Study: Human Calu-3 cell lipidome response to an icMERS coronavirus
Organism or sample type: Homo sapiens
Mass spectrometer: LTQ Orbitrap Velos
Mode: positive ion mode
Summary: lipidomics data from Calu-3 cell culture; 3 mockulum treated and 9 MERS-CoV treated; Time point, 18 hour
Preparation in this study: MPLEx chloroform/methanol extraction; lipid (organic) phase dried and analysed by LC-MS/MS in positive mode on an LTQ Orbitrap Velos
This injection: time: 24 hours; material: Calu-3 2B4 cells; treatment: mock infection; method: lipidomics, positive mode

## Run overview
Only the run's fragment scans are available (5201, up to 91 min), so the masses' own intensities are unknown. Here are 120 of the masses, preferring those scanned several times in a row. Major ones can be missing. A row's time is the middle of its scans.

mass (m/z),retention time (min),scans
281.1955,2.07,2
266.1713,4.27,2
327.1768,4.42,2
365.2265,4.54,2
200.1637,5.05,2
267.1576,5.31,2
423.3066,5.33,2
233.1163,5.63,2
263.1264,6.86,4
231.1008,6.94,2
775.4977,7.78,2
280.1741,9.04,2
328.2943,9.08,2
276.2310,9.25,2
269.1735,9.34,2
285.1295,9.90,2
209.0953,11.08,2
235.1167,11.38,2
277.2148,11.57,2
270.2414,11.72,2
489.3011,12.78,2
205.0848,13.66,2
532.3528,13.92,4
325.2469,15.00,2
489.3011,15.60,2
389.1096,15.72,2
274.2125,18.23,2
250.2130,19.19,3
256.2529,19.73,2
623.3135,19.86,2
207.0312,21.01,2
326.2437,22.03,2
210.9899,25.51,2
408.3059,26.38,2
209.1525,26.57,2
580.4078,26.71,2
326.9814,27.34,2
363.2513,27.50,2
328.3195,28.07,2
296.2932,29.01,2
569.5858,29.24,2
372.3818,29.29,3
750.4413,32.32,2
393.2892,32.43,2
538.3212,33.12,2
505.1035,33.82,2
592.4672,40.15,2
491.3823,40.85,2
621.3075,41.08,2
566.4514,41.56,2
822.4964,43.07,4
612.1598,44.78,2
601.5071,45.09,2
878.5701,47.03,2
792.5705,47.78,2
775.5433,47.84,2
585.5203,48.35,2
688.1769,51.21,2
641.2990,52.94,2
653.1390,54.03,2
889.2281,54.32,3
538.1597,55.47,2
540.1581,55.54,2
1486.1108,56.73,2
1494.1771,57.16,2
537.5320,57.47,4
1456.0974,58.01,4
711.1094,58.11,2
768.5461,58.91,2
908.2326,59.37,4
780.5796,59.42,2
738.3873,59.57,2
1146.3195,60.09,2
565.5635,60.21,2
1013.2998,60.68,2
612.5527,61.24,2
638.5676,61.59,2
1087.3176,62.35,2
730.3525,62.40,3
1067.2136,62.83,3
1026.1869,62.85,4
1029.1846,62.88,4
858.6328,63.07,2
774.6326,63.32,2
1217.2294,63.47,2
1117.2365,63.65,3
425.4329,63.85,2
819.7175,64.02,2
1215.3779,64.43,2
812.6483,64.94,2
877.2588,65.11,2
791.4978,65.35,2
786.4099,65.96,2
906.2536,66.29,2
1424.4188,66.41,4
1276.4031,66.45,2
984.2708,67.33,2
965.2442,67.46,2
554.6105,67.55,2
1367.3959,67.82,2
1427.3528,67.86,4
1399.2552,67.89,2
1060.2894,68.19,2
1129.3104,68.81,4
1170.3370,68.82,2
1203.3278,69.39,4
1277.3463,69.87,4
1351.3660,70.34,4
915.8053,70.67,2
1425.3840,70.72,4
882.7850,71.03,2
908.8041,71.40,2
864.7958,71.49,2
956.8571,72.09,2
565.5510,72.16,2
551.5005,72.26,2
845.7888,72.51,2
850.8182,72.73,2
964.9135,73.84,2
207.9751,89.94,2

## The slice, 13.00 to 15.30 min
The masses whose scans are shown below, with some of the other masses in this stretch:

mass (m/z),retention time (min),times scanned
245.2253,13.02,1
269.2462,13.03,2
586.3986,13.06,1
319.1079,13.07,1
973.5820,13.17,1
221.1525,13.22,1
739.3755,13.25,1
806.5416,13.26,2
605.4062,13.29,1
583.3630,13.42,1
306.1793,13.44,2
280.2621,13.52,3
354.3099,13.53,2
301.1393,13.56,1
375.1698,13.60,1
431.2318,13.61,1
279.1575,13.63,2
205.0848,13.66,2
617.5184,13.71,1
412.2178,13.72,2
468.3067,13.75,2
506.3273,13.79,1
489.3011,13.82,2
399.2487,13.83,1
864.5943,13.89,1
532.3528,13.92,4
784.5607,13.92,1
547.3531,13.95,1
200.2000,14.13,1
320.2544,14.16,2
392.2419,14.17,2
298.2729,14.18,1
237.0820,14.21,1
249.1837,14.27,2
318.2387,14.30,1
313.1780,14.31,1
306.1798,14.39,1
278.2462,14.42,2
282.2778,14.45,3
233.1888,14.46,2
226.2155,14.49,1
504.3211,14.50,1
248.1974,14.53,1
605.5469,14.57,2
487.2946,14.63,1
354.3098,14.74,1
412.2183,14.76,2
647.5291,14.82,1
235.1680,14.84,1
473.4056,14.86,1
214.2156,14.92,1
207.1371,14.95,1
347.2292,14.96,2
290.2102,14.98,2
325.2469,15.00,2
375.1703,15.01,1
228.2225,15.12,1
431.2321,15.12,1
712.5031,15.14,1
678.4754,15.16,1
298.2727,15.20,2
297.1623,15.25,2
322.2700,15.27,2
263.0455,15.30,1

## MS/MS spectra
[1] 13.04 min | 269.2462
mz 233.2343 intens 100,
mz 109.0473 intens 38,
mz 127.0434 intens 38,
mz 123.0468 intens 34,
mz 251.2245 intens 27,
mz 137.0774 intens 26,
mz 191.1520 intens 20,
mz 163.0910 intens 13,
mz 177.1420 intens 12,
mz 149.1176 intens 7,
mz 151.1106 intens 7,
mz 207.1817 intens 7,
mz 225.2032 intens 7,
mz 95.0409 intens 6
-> The ion is C17H33O2+. A better scan would help confirm this. Some main peaks are unassigned, so the spectrum may be mixed.

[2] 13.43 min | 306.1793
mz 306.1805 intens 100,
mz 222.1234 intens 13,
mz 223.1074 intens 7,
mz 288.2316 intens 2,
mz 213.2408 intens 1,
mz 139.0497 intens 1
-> Ion C16H24N3O3+, likely [M+H]+ of C16H23N3O3; structure open. Confidence 0.75.
Peaks:
139.0497 = C6H7N2O2+
222.1234 = C11H16N3O2+ (C5H8O lost)
223.1074 = C11H15N2O3+ (C5H9N lost)
306.1805 = C16H24N3O3+ (precursor)

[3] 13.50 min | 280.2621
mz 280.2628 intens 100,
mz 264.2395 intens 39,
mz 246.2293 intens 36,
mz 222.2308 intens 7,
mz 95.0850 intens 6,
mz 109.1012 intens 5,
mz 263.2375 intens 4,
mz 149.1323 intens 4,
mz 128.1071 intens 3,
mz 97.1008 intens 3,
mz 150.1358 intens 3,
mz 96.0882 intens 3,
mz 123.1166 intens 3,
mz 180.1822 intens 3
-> The ion is C18H34NO+. A better scan would help confirm this.

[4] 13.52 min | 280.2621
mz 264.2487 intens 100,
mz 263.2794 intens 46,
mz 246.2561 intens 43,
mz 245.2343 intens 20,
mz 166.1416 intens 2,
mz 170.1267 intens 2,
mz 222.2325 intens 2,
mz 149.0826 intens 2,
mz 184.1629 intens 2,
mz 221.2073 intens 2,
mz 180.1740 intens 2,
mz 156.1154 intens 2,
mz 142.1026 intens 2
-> The ion is C18H34NO+. A better scan would help confirm this. Some main peaks are unassigned, so the spectrum may be mixed.

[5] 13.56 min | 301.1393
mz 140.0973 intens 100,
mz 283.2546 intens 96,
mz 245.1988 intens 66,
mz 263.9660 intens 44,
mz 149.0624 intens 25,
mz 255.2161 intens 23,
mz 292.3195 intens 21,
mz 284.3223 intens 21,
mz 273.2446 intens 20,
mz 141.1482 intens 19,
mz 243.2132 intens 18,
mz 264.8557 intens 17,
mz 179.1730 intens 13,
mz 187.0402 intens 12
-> Best ion formula, uncertain: C16H22NaO4+. A better scan would help confirm this. Some main peaks are unassigned, so the spectrum may be mixed.

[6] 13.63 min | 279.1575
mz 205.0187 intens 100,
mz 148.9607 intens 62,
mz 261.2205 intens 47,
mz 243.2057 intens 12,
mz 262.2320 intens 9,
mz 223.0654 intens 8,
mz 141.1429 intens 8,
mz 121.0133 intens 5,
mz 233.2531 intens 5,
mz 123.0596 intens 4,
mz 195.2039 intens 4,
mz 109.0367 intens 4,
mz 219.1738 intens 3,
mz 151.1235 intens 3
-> The ion is C16H23O4+. A better scan would help confirm this. Some main peaks are unassigned, so the spectrum may be mixed.

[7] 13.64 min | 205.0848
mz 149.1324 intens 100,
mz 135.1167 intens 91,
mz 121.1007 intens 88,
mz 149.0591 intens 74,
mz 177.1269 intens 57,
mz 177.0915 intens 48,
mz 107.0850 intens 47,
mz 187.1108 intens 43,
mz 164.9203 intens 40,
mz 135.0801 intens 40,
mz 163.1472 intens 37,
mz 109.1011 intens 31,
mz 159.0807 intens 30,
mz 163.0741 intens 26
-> Best ion formula, uncertain: C12H13O3+.

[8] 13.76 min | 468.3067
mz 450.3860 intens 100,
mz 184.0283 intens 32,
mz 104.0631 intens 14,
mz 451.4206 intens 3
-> The ion is C22H47NO7P+. A better scan would help confirm this. Some main peaks are unassigned, so the spectrum may be mixed.

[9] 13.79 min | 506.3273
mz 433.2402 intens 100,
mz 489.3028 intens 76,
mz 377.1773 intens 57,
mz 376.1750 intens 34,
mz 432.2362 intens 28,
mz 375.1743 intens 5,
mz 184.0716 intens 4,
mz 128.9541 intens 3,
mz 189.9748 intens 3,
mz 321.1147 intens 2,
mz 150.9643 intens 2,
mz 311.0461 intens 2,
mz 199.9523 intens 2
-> Neutral losses: NH3 to 489.3028. Formula candidates: C23H49NNaO9+, score 0.29.

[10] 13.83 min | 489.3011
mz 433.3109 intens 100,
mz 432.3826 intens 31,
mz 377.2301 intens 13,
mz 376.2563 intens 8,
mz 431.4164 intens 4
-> Best ion formula, uncertain: C29H44O4P+. What was isolated is the M+2 isotope of that ion.

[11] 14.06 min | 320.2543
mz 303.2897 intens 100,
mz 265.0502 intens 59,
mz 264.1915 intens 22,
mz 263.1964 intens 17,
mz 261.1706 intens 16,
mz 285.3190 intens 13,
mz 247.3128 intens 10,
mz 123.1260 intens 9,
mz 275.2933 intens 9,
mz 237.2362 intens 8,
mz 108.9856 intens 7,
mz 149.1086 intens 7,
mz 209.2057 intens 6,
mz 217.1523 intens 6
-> Best ion formula, uncertain: C18H35NNaO2+. This ion alone may not settle the call.

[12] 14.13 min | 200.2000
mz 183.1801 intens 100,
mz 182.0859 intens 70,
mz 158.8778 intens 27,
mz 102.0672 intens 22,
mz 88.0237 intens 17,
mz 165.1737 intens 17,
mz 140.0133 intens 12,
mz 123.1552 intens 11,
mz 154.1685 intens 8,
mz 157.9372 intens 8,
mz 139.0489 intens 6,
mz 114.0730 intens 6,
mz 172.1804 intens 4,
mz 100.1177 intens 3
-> Best ion formula, uncertain: C12H26NO+. Some main peaks are unassigned, so the spectrum may be mixed.

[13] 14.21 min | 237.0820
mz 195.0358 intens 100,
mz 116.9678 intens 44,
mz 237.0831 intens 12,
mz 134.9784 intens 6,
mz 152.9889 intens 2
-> Reads as inorganic or metal-containing ion. Confidence 0.93.

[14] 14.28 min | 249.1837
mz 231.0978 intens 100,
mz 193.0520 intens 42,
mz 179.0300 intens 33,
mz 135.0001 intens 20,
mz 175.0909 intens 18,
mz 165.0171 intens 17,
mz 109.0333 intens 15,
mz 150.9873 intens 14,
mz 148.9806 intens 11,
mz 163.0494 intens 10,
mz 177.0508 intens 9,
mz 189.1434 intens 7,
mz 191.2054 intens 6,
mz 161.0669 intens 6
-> The ion is C16H25O2+. A better scan would help confirm this. Some main peaks are unassigned, so the spectrum may be mixed.

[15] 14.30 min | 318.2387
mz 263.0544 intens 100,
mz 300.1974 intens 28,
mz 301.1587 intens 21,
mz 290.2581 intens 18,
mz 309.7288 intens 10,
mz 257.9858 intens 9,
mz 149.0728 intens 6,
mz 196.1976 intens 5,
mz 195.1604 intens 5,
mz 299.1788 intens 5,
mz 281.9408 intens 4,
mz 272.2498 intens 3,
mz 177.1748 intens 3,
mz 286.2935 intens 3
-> The ion is C18H33NNaO2+. This ion alone may not settle the call. Some main peaks are unassigned, so the spectrum may be mixed.

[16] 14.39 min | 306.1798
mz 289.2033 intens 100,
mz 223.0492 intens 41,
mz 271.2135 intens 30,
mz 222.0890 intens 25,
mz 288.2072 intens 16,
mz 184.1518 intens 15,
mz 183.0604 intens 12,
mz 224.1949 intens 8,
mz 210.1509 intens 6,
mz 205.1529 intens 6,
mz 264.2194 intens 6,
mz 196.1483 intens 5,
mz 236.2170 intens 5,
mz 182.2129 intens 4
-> Best ion formula, uncertain: C16H24N3O3+. A better scan would help confirm this. Some main peaks are unassigned, so the spectrum may be mixed.

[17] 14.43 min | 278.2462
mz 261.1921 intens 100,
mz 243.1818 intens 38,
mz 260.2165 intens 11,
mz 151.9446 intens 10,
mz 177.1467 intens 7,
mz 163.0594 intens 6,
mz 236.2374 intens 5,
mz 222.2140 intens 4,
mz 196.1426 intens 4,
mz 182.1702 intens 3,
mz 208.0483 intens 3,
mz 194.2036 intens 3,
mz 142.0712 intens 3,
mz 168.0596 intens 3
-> The ion is C18H32NO+. A better scan would help confirm this. Some main peaks are unassigned, so the spectrum may be mixed.

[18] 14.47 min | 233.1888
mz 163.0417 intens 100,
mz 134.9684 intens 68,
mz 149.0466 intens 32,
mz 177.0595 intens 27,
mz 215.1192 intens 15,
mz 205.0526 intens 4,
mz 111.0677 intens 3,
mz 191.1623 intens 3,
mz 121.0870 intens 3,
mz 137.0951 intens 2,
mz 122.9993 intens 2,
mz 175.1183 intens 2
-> The ion is C16H25O+. A better scan would help confirm this. Some main peaks are unassigned, so the spectrum may be mixed.

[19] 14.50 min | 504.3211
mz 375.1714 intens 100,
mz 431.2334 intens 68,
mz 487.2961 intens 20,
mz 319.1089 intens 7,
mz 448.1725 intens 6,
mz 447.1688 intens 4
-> Best ion formula, uncertain: C29H47NO4P+. Confidence 0.59.
Peaks:
319.1089 = C17H20O4P+
375.1714 = C21H28O4P+
431.2334 = C25H36O4P+ (C4H11N lost)
487.2961 = C29H44O4P+ (NH3 lost)
Chance of each structure for C29H43O4P [M+NH4]+:
CC(C)(C)c1cc2c(c(C(C)(C)C)c1)OP(=O)(O)Oc1c(cc(C(C)(C)C)cc1C(C)(C)C)C2 (0.47)
other (0.53)

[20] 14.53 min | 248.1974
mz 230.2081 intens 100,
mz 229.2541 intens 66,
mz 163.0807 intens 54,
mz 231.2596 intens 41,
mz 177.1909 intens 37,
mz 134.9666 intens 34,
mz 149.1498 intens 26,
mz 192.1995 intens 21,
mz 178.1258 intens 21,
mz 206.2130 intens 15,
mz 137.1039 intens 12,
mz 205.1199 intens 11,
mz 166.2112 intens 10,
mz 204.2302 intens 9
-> The ion is C14H27NNaO+. This ion alone may not settle the call. Some main peaks are unassigned, so the spectrum may be mixed.

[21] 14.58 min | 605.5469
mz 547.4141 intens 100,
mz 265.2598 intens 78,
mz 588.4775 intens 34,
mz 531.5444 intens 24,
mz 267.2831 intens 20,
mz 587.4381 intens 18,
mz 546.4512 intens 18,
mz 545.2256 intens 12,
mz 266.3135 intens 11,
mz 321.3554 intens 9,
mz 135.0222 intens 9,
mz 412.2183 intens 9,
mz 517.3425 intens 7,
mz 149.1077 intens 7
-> The ion is C39H73O4+. A better scan would help confirm this. Some main peaks are unassigned, so the spectrum may be mixed.

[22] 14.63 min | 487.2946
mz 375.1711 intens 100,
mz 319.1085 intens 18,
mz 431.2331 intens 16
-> Tentatively CC(C)(C)c1cc2c(c(C(C)(C)C)c1)OP(=O)(O)Oc1c(cc(C(C)(C)C)cc1C(C)(C)C)C2 (C29H43O4P, [M+H]+). Confidence 0.54. Likely class: Organic phosphoric acids and derivatives.
Peaks:
319.1085 = C17H20O4P+
375.1711 = C21H28O4P+
431.2331 = C25H36O4P+ (C4H8 lost)
Chance of each structure for C29H43O4P [M+H]+:
CC(C)(C)c1cc2c(c(C(C)(C)C)c1)OP(=O)(O)Oc1c(cc(C(C)(C)C)cc1C(C)(C)C)C2 (0.54)
CC(C)(C)c1ccc2c(C(C)(C)C)c1Cc1c(C(C)(C)C)ccc(c1C(C)(C)C)OP(=O)(O)O2 (0.04)
COP1(=O)Oc2c(cc(C(C)(C)C)cc2C(C)(C)C)-c2cc(C(C)(C)C)cc(C(C)(C)C)c2O1 (0.04)
CC(C)(C)c1cc2c(c(C(C)(C)C)c1)Cc1c(cc(C(C)(C)C)cc1C(C)(C)C)OP(=O)(O)O2 (0.04)
other (0.34)

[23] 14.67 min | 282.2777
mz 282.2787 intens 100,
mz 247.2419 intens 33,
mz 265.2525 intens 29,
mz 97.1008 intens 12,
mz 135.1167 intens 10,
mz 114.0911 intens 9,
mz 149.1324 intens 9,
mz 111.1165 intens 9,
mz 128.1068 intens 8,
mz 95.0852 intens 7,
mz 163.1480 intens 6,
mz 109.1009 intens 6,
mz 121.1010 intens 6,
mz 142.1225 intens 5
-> Tentatively the lipid FA 18:1 amide (C18H35NO, [M+H]+). Confidence 0.61.
Peaks:
95.0852 = C7H11+
97.1008 = C7H13+
109.1009 = C8H13+
111.1165 = C8H15+
114.0911 = C6H12NO+
121.1010 = C9H13+
128.1068 = C7H14NO+
135.1167 = C10H15+
142.1225 = C8H16NO+
149.1324 = C11H17+
247.2419 = C18H31+ (H2O + NH3 lost)
265.2525 = C18H33O+ (NH3 lost)
282.2787 = C18H36NO+ (precursor)

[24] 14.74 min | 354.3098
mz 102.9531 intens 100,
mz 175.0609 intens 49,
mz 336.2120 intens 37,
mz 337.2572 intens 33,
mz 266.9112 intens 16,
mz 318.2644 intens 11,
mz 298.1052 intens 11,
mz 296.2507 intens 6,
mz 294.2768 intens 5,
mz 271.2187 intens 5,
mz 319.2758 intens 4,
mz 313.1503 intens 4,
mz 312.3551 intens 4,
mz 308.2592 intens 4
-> Reads as siloxane background ion. A better scan would help confirm this. Confidence 0.93.

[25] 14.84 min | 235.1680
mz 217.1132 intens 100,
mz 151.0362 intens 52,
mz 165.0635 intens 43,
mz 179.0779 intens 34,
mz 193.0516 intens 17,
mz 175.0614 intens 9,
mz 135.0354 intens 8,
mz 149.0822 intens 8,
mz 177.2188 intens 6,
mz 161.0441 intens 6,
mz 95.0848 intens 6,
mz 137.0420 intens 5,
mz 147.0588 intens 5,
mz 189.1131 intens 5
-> The ion is C15H23O2+. A better scan would help confirm this. Some main peaks are unassigned, so the spectrum may be mixed.

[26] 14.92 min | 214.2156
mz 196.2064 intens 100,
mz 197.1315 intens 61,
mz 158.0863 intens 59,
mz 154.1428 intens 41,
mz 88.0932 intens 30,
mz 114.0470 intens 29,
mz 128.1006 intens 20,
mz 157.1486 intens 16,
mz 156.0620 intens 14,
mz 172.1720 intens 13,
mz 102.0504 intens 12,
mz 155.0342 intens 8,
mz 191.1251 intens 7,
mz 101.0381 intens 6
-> Best ion formula, uncertain: C13H28NO+. Some main peaks are unassigned, so the spectrum may be mixed.

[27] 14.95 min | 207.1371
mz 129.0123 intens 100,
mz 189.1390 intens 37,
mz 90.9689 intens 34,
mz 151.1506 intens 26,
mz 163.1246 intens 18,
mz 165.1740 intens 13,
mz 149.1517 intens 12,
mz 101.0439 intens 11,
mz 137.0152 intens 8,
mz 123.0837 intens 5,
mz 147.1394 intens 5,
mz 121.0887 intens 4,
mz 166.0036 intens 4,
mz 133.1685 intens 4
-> The ion is C13H19O2+. A better scan would help confirm this. Some main peaks are unassigned, so the spectrum may be mixed.

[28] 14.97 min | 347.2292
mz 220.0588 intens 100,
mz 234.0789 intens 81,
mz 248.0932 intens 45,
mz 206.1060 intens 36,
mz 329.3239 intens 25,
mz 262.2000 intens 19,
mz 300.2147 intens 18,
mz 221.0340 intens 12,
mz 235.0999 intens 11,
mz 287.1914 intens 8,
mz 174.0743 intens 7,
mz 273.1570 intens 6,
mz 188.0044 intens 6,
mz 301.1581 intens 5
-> Best ion formula, uncertain: C18H32N2NaO3+. This ion alone may not settle the call. Some main peaks are unassigned, so the spectrum may be mixed.

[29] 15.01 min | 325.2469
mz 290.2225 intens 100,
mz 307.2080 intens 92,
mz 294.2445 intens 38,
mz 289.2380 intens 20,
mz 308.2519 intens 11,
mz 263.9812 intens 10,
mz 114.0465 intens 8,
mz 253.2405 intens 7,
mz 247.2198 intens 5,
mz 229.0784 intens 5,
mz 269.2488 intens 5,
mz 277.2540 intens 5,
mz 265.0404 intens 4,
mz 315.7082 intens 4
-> Best ion formula, uncertain: C18H33N2O3+. A better scan would help confirm this. Some main peaks are unassigned, so the spectrum may be mixed.

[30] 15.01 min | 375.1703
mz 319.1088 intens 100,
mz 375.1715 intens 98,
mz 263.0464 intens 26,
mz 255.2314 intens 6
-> Neutral losses: C4H8 to 319.1088. Formula candidates: C21H28O4P+, score 0.46.

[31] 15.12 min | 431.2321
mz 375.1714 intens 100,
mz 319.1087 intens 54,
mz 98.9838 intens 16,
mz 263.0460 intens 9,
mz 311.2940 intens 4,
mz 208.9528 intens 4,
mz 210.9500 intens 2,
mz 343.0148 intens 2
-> Neutral losses: C4H8 to 375.1714. Formula candidates: C25H36O4P+, score 0.37.

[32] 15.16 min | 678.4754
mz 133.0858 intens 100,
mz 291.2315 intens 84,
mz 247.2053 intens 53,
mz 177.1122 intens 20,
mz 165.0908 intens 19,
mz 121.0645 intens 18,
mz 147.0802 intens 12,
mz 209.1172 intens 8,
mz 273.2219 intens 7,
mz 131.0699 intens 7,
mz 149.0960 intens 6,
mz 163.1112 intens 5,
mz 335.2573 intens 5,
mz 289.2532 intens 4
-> [M+NH4]+ of C35H64O11; a weak lead is CCCCCCCCCc1ccc(OCCOCCOCCOCCOCCOCCOCCOCCOCCOCCO)cc1 or something close to it. Confidence 0.53. Likely class: Phenol ethers.
Peaks:
121.0645 = C8H9O+
131.0699 = C6H11O3+
133.0858 = C6H13O3+
147.0802 = C10H11O+
149.0960 = C10H13O+
163.1112 = C11H15O+
165.0908 = C10H13O2+
177.1122 = C8H17O4+
209.1172 = C12H17O3+
247.2053 = C17H27O+
273.2219 = C19H29O+
289.2532 = C20H33O+
291.2315 = C19H31O2+
335.2573 = C21H35O3+
Chance of each structure for C35H64O11 [M+NH4]+:
CCCCCCCCCc1ccc(OCCOCCOCCOCCOCCOCCOCCOCCOCCOCCO)cc1 (0.34)
CC(C)CC(C)CC(C)c1ccc(OCCOCCOCCOCCOCCOCCOCCOCCOCCOCCO)cc1 (0.06)
CCC(C)CCC(CC)c1ccc(OCCOCCOCCOCCOCCOCCOCCOCCOCCOCCO)cc1 (0.06)
CCCCCCC(C)(C)c1ccc(OCCOCCOCCOCCOCCOCCOCCOCCOCCOCCO)cc1 (0.04)
CC(C)CCCCCCc1ccc(OCCOCCOCCOCCOCCOCCOCCOCCOCCOCCO)cc1 (0.03)
other (0.47)

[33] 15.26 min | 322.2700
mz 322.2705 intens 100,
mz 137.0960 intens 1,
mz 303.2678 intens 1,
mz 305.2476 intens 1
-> The ion is C18H37NNaO2+. This ion alone may not settle the call.

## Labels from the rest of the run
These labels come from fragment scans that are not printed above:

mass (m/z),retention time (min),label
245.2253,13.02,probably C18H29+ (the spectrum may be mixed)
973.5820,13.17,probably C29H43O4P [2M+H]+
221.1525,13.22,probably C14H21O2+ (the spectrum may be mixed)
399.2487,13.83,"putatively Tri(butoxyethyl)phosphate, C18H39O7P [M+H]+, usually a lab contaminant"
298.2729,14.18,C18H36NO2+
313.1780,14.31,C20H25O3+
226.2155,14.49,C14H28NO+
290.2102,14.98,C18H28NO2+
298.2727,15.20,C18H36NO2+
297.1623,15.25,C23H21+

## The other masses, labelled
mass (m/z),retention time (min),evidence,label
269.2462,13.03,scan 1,probably C17H33O2+ (the spectrum may be mixed)
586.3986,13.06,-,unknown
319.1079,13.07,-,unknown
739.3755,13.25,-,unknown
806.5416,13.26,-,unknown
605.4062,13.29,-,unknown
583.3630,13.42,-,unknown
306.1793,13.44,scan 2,probably C16H23N3O3 [M+H]+
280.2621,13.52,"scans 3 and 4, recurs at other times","probably C18H34NO+ (perhaps background, or a peak's tail)"
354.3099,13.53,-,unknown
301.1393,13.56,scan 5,tentatively C16H22NaO4+ (the spectrum may be mixed)
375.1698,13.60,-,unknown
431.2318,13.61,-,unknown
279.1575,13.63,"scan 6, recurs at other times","probably C16H23O4+ (the spectrum may be mixed) (perhaps background, or a peak's tail)"
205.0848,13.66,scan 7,tentatively C12H13O3+
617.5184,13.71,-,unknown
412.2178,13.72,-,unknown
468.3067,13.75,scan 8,probably C22H47NO7P+ (the spectrum may be mixed)
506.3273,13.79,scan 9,unknown
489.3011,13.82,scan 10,perhaps an isotope peak of C29H44O4P+
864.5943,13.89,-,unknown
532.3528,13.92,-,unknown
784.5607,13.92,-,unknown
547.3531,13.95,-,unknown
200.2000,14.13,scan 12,tentatively C12H26NO+ (the spectrum may be mixed)
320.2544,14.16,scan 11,tentatively C18H35NNaO2+
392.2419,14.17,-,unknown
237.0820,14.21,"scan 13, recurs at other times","probably an inorganic or metal-containing ion (perhaps background, or a peak's tail)"
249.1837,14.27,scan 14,probably C16H25O2+ (the spectrum may be mixed)
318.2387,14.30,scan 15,probably C18H33NNaO2+ (the spectrum may be mixed)
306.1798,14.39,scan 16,tentatively C16H24N3O3+ (the spectrum may be mixed)
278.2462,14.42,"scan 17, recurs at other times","probably C18H32NO+ (the spectrum may be mixed) (perhaps background, or a peak's tail)"
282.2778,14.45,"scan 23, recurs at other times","tentatively FA 18:1 amide, C18H35NO [M+H]+, usually a lab contaminant (perhaps background, or a peak's tail)"
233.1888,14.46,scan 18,probably C16H25O+ (the spectrum may be mixed)
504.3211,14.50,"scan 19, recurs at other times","tentatively C29H47NO4P+ (perhaps background, or a peak's tail)"
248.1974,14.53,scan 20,probably C14H27NNaO+ (the spectrum may be mixed)
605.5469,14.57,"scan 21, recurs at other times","probably C39H73O4+ (the spectrum may be mixed) (perhaps background, or a peak's tail)"
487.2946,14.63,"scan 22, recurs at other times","tentatively CC(C)(C)c1cc2c(c(C(C)(C)C)c1)OP(=O)(O)Oc1c(cc(C(C)(C)C)cc1C(C)(C)C)C2, C29H43O4P [M+H]+, usually a lab contaminant (perhaps background, or a peak's tail)"
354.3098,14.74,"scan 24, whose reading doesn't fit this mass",unknown
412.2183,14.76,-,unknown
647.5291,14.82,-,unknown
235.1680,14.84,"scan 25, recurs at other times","probably C15H23O2+ (the spectrum may be mixed) (perhaps background, or a peak's tail)"
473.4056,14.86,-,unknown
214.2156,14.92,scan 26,tentatively C13H28NO+ (the spectrum may be mixed)
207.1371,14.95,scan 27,probably C13H19O2+ (the spectrum may be mixed)
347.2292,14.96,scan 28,tentatively C18H32N2NaO3+ (the spectrum may be mixed)
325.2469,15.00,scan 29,tentatively C18H33N2O3+ (the spectrum may be mixed)
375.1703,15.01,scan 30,unknown
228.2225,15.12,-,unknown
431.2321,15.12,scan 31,unknown
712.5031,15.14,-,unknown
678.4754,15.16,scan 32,"tentatively CCCCCCCCCc1ccc(OCCOCCOCCOCCOCCOCCOCCOCCOCCOCCO)cc1 or an isomer, C35H64O11 [M+NH4]+, usually a lab contaminant"
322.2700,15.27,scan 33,probably C18H37NNaO2+
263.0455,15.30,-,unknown